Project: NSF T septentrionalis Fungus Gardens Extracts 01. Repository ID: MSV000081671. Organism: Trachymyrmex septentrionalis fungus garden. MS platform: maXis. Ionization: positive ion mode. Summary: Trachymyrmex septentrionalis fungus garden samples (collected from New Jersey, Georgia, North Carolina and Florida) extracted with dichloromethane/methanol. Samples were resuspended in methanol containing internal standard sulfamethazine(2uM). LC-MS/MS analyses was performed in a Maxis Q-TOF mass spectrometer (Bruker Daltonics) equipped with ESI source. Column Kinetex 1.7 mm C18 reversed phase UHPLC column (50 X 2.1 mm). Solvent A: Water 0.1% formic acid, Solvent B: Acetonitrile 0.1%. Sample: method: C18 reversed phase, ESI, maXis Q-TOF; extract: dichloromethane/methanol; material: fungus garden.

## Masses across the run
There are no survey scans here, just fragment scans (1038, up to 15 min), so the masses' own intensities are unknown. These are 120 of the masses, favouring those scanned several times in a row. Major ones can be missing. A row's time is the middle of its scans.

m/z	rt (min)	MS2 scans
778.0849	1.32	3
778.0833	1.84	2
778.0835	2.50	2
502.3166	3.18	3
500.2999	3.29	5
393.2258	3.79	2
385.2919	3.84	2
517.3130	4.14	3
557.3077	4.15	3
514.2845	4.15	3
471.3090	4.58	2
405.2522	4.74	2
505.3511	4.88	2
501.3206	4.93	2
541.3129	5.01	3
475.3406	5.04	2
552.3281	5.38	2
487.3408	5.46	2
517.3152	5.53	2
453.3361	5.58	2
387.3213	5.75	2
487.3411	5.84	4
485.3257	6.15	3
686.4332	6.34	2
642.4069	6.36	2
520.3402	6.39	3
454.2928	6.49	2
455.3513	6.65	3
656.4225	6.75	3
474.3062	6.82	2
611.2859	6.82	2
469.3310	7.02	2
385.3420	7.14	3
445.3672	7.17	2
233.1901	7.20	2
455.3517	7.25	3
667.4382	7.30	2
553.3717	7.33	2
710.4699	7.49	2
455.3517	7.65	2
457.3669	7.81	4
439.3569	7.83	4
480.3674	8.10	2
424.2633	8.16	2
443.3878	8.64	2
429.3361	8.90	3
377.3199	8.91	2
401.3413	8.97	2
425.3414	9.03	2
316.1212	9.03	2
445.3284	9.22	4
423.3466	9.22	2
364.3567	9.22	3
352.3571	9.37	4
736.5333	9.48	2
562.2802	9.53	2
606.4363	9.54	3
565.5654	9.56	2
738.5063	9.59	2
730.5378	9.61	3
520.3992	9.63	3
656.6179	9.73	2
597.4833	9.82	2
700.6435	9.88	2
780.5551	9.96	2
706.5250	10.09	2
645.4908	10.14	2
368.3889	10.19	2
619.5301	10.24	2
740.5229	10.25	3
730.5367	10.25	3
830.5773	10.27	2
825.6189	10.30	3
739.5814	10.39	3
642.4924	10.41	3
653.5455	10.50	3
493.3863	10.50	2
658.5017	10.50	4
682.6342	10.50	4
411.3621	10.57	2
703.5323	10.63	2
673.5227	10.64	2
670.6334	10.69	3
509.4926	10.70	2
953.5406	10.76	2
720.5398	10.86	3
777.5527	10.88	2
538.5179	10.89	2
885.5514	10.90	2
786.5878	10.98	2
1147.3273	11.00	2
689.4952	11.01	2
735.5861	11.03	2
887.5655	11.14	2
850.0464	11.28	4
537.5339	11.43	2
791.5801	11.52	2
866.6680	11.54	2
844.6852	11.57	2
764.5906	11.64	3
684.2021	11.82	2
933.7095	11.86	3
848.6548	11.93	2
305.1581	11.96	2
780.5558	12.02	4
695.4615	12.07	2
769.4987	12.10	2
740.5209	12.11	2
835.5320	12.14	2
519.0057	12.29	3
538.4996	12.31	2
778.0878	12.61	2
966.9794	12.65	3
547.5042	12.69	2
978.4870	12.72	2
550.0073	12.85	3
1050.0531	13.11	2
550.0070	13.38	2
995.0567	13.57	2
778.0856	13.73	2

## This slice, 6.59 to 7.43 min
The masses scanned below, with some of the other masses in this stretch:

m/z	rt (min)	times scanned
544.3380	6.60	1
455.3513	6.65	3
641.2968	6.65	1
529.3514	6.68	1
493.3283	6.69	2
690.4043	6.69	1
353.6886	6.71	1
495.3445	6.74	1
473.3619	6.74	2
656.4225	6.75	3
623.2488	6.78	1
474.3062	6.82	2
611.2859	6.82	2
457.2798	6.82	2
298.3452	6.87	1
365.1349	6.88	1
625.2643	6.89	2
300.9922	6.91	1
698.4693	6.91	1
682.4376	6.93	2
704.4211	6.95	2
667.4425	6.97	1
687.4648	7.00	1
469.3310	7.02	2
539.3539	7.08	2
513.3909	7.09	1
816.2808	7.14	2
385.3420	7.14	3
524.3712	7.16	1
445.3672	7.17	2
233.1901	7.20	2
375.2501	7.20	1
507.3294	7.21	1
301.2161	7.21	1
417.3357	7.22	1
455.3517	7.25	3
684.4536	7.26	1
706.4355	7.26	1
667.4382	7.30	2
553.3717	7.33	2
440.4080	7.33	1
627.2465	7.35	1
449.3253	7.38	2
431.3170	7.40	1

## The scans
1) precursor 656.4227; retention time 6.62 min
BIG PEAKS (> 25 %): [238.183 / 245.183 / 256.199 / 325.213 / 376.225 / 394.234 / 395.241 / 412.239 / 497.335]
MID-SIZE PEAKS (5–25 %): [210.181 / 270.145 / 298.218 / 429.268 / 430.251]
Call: C32H58N5O9+; most likely C32H57N5O9 as [M+H]+. No structure assigned. This scan alone may not settle the call. (p = 0.81).
Fragment ions: 430.251 C15H36N5O9+ | 412.239 C15H34N5O8+ | 394.234 C20H32N3O5+ | 376.225 C22H32O5+• | 325.213 C17H29N2O4+ | 270.145 C12H20N3O4+
Structure candidates for C32H57N5O9 [M+H]+, most likely first: Stephensiolide G, CCCCCCCCCCCC(=O)NC1C(=O)NC(CO)C(=O)NC(CO)C(=O)NC(C(C)C)C(=O)NC(C(C)C)C(=O)OC1C: 0.15 | something else: 0.85

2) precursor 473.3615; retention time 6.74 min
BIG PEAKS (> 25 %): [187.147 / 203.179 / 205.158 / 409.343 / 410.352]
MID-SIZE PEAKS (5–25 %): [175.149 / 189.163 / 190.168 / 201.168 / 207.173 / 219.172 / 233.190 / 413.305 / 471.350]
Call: The ion is C30H49O4+. This scan alone may not settle the call. (p = 0.97).
Fragment ions: 413.305 C27H41O3+ | 233.190 C16H25O+ | 207.173 C14H23O+ | 205.158 C14H21O+ | 203.179 C15H23+ | 189.163 C14H21+ | 175.149 C13H19+
Structure candidates for C30H48O4 [M+H]+, most likely first: Echinocystic acid, CC1(C)CCC2(C(=O)O)C(O)CC3(C)C(=CCC4C5(C)CCC(O)C(C)(C)C5CCC43C)C2C1: 0.21 | Pomolic acid, CC1CCC2(C(=O)O)CCC3(C)C(=CCC4C5(C)CCC(O)C(C)(C)C5CCC43C)C2C1(C)O: 0.07 | Corosolic acid, CC1CCC2(C(=O)O)CCC3(C)C(=CCC4C5(C)CC(O)C(O)C(C)(C)C5CCC43C)C2C1C: 0.06 | Maslinic acid, CC1(C)CCC2(C(=O)O)CCC3(C)C(=CCC4C5(C)CC(O)C(O)C(C)(C)C5CCC43C)C2C1: 0.03 | Siaresinol, CC1(C)CCC2(C(=O)O)CCC3(C)C(=CCC4C5(C)CCC(O)C(C)(C)C5CCC43C)C2C1O: 0.03 | something else: 0.60

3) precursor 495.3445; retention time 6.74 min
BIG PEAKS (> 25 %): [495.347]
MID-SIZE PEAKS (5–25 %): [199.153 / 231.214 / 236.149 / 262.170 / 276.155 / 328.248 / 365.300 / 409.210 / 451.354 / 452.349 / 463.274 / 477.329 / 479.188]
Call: Ion formula probably C30H48NaO4+. This scan alone may not settle the call.

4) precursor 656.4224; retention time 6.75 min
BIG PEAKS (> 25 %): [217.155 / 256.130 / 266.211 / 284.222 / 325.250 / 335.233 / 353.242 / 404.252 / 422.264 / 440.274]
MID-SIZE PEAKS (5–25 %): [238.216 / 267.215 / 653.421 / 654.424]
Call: Tentatively Stephensiolide G, CCCCCCCCCCCC(=O)NC1C(=O)NC(CO)C(=O)NC(CO)C(=O)NC(C(C)C)C(=O)NC(C(C)C)C(=O)OC1C or a related isomer (C32H57N5O9, [M+H]+). (p = 0.51). Likely class: Peptidomimetics.
Fragment ions: 440.274 C22H38N3O6+ | 422.264 C22H36N3O5+ | 335.233 C19H31N2O3+ | 325.250 C21H31N3+• | 284.222 C16H30NO3+ | 266.211 C16H28NO2+ | 256.130 C11H18N3O4+ | 238.216 C15H28NO+ | 217.155 C10H21N2O3+
Structure candidates for C32H57N5O9 [M+H]+, most likely first: Stephensiolide G, CCCCCCCCCCCC(=O)NC1C(=O)NC(CO)C(=O)NC(CO)C(=O)NC(C(C)C)C(=O)NC(C(C)C)C(=O)OC1C: 0.18 | something else: 0.82

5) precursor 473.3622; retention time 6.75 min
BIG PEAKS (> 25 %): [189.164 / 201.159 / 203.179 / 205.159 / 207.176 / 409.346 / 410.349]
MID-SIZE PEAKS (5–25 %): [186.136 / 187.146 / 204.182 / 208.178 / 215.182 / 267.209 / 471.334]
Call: The ion is C30H49O4+.

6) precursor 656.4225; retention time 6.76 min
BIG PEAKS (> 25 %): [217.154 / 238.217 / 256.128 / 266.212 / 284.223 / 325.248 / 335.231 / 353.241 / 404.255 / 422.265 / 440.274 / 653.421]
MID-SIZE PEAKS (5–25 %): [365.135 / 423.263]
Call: Tentatively Stephensiolide G, CCCCCCCCCCCC(=O)NC1C(=O)NC(CO)C(=O)NC(CO)C(=O)NC(C(C)C)C(=O)NC(C(C)C)C(=O)OC1C or a related isomer (C32H57N5O9, [M+H]+). (p = 0.50). Likely class: Peptidomimetics.
Fragment ions: 440.274 C22H38N3O6+ | 422.265 C22H36N3O5+ | 404.255 C22H34N3O4+ | 325.248 C18H33N2O3+ | 284.223 C16H30NO3+ | 266.212 C16H28NO2+ | 256.128 C11H18N3O4+ | 238.217 C15H28NO+ | 217.154 C10H21N2O3+
Structure candidates for C32H57N5O9 [M+H]+, most likely first: Stephensiolide G, CCCCCCCCCCCC(=O)NC1C(=O)NC(CO)C(=O)NC(CO)C(=O)NC(C(C)C)C(=O)NC(C(C)C)C(=O)OC1C: 0.18 | something else: 0.82

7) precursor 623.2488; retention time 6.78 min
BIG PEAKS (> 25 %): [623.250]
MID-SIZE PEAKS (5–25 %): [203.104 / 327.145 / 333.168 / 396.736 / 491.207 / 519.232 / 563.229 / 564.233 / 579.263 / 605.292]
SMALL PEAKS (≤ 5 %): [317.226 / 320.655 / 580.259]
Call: The ion is C35H35N4O7+. This scan alone may not settle the call.

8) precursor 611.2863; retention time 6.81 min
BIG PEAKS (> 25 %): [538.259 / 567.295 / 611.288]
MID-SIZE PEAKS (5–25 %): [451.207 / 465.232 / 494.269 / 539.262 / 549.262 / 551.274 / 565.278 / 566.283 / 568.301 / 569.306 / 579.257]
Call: C35H39N4O6+; most likely C35H38N4O6 as [M+H]+. No structure assigned. (p = 0.91).
Fragment ions: 611.288 precursor | 567.295 C34H39N4O4+ | 565.278 C34H37N4O4+ | 549.262 C34H35N3O4+• | 538.259 C34H36NO5+ | 494.269 C33H36NO3+ | 465.232 C34H29N2+

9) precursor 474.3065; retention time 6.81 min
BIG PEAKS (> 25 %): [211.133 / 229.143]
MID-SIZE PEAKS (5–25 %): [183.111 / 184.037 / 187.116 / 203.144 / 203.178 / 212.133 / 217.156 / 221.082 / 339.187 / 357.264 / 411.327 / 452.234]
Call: Ion formula probably C24H44NO8+. (p = 0.78).
Fragment ions: 357.264 C20H37O5+ | 229.143 C12H21O4+ | 221.082 C15H11NO+• | 211.133 C12H19O3+ | 184.037 C8H8O5+•

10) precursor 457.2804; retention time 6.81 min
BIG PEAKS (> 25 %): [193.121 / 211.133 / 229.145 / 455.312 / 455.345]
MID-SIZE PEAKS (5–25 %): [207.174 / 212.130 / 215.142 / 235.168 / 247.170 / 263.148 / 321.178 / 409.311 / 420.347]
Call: The ion is C24H41O8+. This scan alone may not settle the call.

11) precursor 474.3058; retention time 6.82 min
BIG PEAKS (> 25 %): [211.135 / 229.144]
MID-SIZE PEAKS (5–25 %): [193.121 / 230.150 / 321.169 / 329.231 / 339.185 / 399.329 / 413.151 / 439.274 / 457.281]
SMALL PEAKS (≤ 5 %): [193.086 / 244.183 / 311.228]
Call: The ion is C24H44NO8+. (p = 0.98).
Fragment ions: 457.281 C24H41O8+ | 329.231 C18H33O5+ | 229.144 C12H21O4+ | 211.135 C15H17N+• | 193.121 C12H17O2+ | 193.086 C11H13O3+

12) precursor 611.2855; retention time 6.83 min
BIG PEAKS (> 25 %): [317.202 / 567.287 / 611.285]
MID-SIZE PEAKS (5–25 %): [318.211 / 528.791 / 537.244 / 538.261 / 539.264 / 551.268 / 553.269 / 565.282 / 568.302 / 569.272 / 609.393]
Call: Ion formula probably C35H39N4O6+.

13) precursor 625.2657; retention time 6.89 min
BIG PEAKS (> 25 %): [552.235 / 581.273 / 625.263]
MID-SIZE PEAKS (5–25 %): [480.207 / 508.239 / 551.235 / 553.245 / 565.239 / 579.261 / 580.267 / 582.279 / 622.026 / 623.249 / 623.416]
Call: Ion formula probably C35H37N4O7+. This scan alone may not settle the call. (p = 0.89).
Fragment ions: 625.263 precursor | 581.273 C34H37N4O5+ | 580.267 C34H36N4O5+• | 579.261 C34H35N4O5+ | 553.245 C32H33N4O5+ | 552.235 C32H32N4O5+• | 480.207 C33H26N3O+

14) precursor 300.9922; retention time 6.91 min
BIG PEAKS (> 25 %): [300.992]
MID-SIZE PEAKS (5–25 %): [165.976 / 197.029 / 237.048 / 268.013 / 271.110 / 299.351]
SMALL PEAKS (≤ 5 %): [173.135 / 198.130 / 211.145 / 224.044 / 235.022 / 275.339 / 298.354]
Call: The ion is C14H9N2S3+. This scan alone may not settle the call.

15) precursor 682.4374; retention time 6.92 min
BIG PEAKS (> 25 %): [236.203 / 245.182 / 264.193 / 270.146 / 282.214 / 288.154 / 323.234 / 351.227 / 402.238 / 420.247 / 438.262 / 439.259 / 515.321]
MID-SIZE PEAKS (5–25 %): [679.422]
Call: C34H60N5O9+; most likely C34H59N5O9 as [M+H]+. No structure assigned. This scan alone may not settle the call. (p = 0.93).
Fragment ions: 515.321 C27H47O9+ | 438.262 C24H38O7+• | 402.238 C22H32N3O4+ | 351.227 C19H31N2O4+ | 323.234 C18H31N2O3+ | 288.154 C12H22N3O5+ | 282.214 C10H28N5O4+

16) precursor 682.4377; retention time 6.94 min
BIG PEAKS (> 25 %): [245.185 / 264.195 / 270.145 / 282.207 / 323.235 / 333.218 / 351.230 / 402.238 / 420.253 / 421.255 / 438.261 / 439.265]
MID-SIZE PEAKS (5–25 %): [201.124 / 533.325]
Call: C34H60N5O9+; most likely C34H59N5O9 as [M+H]+. No structure assigned. (p = 0.98). Likely class: Peptidomimetics.
Fragment ions: 533.325 C32H43N3O4+• | 402.238 C22H32N3O4+ | 351.230 C24H31O2+ | 333.218 C19H29N2O3+ | 323.235 C21H29N3+• | 282.207 C16H28NO3+ | 270.145 C12H20N3O4+ | 264.195 C16H26NO2+ | 245.185 C12H25N2O3+ | 201.124 C9H17N2O3+
Structure candidates for C34H59N5O9 [M+H]+, most likely first: CCCCCCC=CCCCC(=O)NC1C(=O)NC(CO)C(=O)NC(CO)C(=O)NC(C(C)CC)C(=O)NC(C(C)CC)C(=O)OC1C (in silico): 0.10 | something else: 0.90

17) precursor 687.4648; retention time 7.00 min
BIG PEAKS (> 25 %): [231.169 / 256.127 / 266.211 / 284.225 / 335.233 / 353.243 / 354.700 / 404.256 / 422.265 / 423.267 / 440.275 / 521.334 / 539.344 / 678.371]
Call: Ion formula probably C33H63N6O9+. This ion alone may not settle the call. (p = 0.68).
Fragment ions: 539.344 C27H47N4O7+ | 521.334 C29H47NO7+• | 440.275 C22H38N3O6+ | 422.265 C22H36N3O5+ | 404.256 C24H36O5+• | 335.233 C19H31N2O3+ | 284.225 C19H28N2+• | 266.211 C16H28NO2+

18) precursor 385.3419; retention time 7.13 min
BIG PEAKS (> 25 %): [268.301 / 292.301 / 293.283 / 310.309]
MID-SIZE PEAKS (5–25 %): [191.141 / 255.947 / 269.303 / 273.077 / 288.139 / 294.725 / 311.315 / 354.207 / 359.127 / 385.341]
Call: Ion formula probably C22H45N2O3+. This scan alone may not settle the call.

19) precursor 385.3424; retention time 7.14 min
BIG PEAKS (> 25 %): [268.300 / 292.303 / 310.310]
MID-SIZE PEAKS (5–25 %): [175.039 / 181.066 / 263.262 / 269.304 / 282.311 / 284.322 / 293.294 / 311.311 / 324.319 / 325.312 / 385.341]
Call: Ion formula probably C22H45N2O3+. This scan alone may not settle the call. (p = 0.80).
Fragment ions: 385.341 precursor | 310.310 C20H40NO+ | 293.294 C19H37N2+ | 268.300 C18H38N+

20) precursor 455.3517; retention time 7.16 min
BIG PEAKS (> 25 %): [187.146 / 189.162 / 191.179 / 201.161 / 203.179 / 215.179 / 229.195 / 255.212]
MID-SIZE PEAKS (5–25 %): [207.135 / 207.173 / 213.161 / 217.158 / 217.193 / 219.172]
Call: The ion is C30H47O3+.

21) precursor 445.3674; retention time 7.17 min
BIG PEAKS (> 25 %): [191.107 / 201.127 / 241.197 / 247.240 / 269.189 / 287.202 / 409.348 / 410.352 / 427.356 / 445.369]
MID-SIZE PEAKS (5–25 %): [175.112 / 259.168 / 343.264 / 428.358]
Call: C29H49O3+; most likely C29H48O3 as [M+H]+. No structure assigned.

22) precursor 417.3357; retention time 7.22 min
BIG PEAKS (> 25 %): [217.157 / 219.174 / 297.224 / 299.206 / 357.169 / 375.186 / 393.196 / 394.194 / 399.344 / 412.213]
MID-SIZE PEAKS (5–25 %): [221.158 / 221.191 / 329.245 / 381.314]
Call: C27H45O3+; most likely C27H44O3 as [M+H]+. No structure assigned. Much of the strong signal is not assigned to this ion.

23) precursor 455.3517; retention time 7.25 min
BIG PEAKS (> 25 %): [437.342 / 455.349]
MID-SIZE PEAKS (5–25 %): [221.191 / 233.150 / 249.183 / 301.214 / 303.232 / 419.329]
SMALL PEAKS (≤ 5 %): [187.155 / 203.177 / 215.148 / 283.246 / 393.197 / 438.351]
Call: C30H47O3+; most likely C30H46O3 as [M+H]+. No structure assigned.

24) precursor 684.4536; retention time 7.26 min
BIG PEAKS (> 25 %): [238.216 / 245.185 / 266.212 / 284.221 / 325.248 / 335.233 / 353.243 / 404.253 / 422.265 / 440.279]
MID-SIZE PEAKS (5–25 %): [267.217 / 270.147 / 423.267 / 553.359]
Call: C34H62N5O9+; most likely C34H61N5O9 as [M+H]+. No structure assigned. (p = 0.97).
Fragment ions: 553.359 C28H49N4O7+ | 422.265 C22H36N3O5+ | 404.253 C22H34N3O4+ | 353.243 C19H33N2O4+ | 335.233 C19H31N2O3+ | 325.248 C18H33N2O3+ | 284.221 C16H30NO3+ | 266.212 C16H28NO2+ | 245.185 C12H25N2O3+ | 238.216 C15H28NO+

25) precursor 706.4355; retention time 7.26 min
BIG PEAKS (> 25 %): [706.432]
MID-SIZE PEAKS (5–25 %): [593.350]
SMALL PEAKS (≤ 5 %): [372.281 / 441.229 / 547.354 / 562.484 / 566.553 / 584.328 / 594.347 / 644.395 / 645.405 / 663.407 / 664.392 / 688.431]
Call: Elutes with scan 24, and the two masses fit one molecule, C34H61N5O9, as [M+H]+ there and [M+Na]+ here. The ion is then C34H61N5NaO9+.
Fragment ions: 706.432 precursor | 664.392 C31H55N5NaO9+ | 663.407 C33H58N3NaO9+• | 593.350 C28H50N4NaO8+ | 547.354 C25H52N2NaO9+ | 372.281 C28H36+•

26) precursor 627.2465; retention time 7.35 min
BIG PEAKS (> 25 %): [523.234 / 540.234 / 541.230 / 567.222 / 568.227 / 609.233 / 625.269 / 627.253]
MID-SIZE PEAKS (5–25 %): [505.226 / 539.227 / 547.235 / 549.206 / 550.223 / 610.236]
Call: Ion formula probably C34H35N4O8+. This scan alone may not settle the call.

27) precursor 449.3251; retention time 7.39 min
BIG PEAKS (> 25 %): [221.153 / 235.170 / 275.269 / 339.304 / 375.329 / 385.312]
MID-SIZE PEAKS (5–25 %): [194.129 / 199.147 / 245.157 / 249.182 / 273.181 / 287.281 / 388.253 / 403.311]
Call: Ion formula probably C27H45O5+.

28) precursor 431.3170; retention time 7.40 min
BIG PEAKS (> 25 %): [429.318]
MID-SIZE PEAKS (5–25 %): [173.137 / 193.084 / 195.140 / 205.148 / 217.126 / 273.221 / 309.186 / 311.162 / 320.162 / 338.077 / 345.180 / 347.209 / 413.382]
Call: Ion formula probably C27H43O4+. This scan alone may not settle the call. Much of the strong signal is not assigned to this ion.

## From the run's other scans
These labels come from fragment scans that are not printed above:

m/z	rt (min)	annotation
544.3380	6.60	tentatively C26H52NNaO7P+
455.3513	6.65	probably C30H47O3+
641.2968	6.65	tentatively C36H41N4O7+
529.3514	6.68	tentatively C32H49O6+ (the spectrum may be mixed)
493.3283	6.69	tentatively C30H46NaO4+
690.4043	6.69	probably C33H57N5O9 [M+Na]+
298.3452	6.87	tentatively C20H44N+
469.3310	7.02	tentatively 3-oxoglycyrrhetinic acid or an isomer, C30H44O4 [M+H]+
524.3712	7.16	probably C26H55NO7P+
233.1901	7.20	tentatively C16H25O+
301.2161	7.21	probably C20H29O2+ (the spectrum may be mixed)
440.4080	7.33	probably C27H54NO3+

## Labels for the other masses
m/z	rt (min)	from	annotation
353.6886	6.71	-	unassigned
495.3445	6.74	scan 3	tentatively C30H48NaO4+
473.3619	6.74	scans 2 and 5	probably C30H49O4+
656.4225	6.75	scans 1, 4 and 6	tentatively Stephensiolide G or an isomer, C32H57N5O9 [M+H]+
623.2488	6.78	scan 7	probably C35H35N4O7+
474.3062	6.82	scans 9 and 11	tentatively C24H44NO8+
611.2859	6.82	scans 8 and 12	probably C35H38N4O6 [M+H]+
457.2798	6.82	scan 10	probably C24H41O8+
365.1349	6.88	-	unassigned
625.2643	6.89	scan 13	tentatively C35H37N4O7+
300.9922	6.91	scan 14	probably C14H9N2S3+
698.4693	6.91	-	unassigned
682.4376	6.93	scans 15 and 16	probably C34H59N5O9 [M+H]+
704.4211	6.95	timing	probably [M+Na]+ of the molecule that gives 682.4376 (C34H59N5O9)
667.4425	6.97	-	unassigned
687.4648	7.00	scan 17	tentatively C33H63N6O9+
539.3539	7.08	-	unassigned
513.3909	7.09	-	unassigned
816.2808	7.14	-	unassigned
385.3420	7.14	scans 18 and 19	tentatively C22H45N2O3+
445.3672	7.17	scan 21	probably C29H48O3 [M+H]+
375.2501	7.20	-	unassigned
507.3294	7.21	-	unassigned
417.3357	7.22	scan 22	probably C27H44O3 [M+H]+ (the spectrum may be mixed)
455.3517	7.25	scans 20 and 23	probably C30H46O3 [M+H]+
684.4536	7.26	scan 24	probably C34H61N5O9 [M+H]+
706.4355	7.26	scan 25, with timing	probably [M+Na]+ of the molecule that gives 684.4536 (C34H61N5O9)
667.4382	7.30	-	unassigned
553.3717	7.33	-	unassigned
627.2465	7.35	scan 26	tentatively C34H35N4O8+
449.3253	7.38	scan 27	tentatively C27H45O5+
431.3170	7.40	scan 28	tentatively C27H43O4+ (the spectrum may be mixed)

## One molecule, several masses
- At 6.93 min, 2 masses probably come from one molecule, C34H59N5O9: 682.4376 [M+H]+ and 704.4211 [M+Na]+.
- At 7.26 min, 2 masses probably come from one molecule, C34H61N5O9: 684.4536 [M+H]+ and 706.4355 [M+Na]+.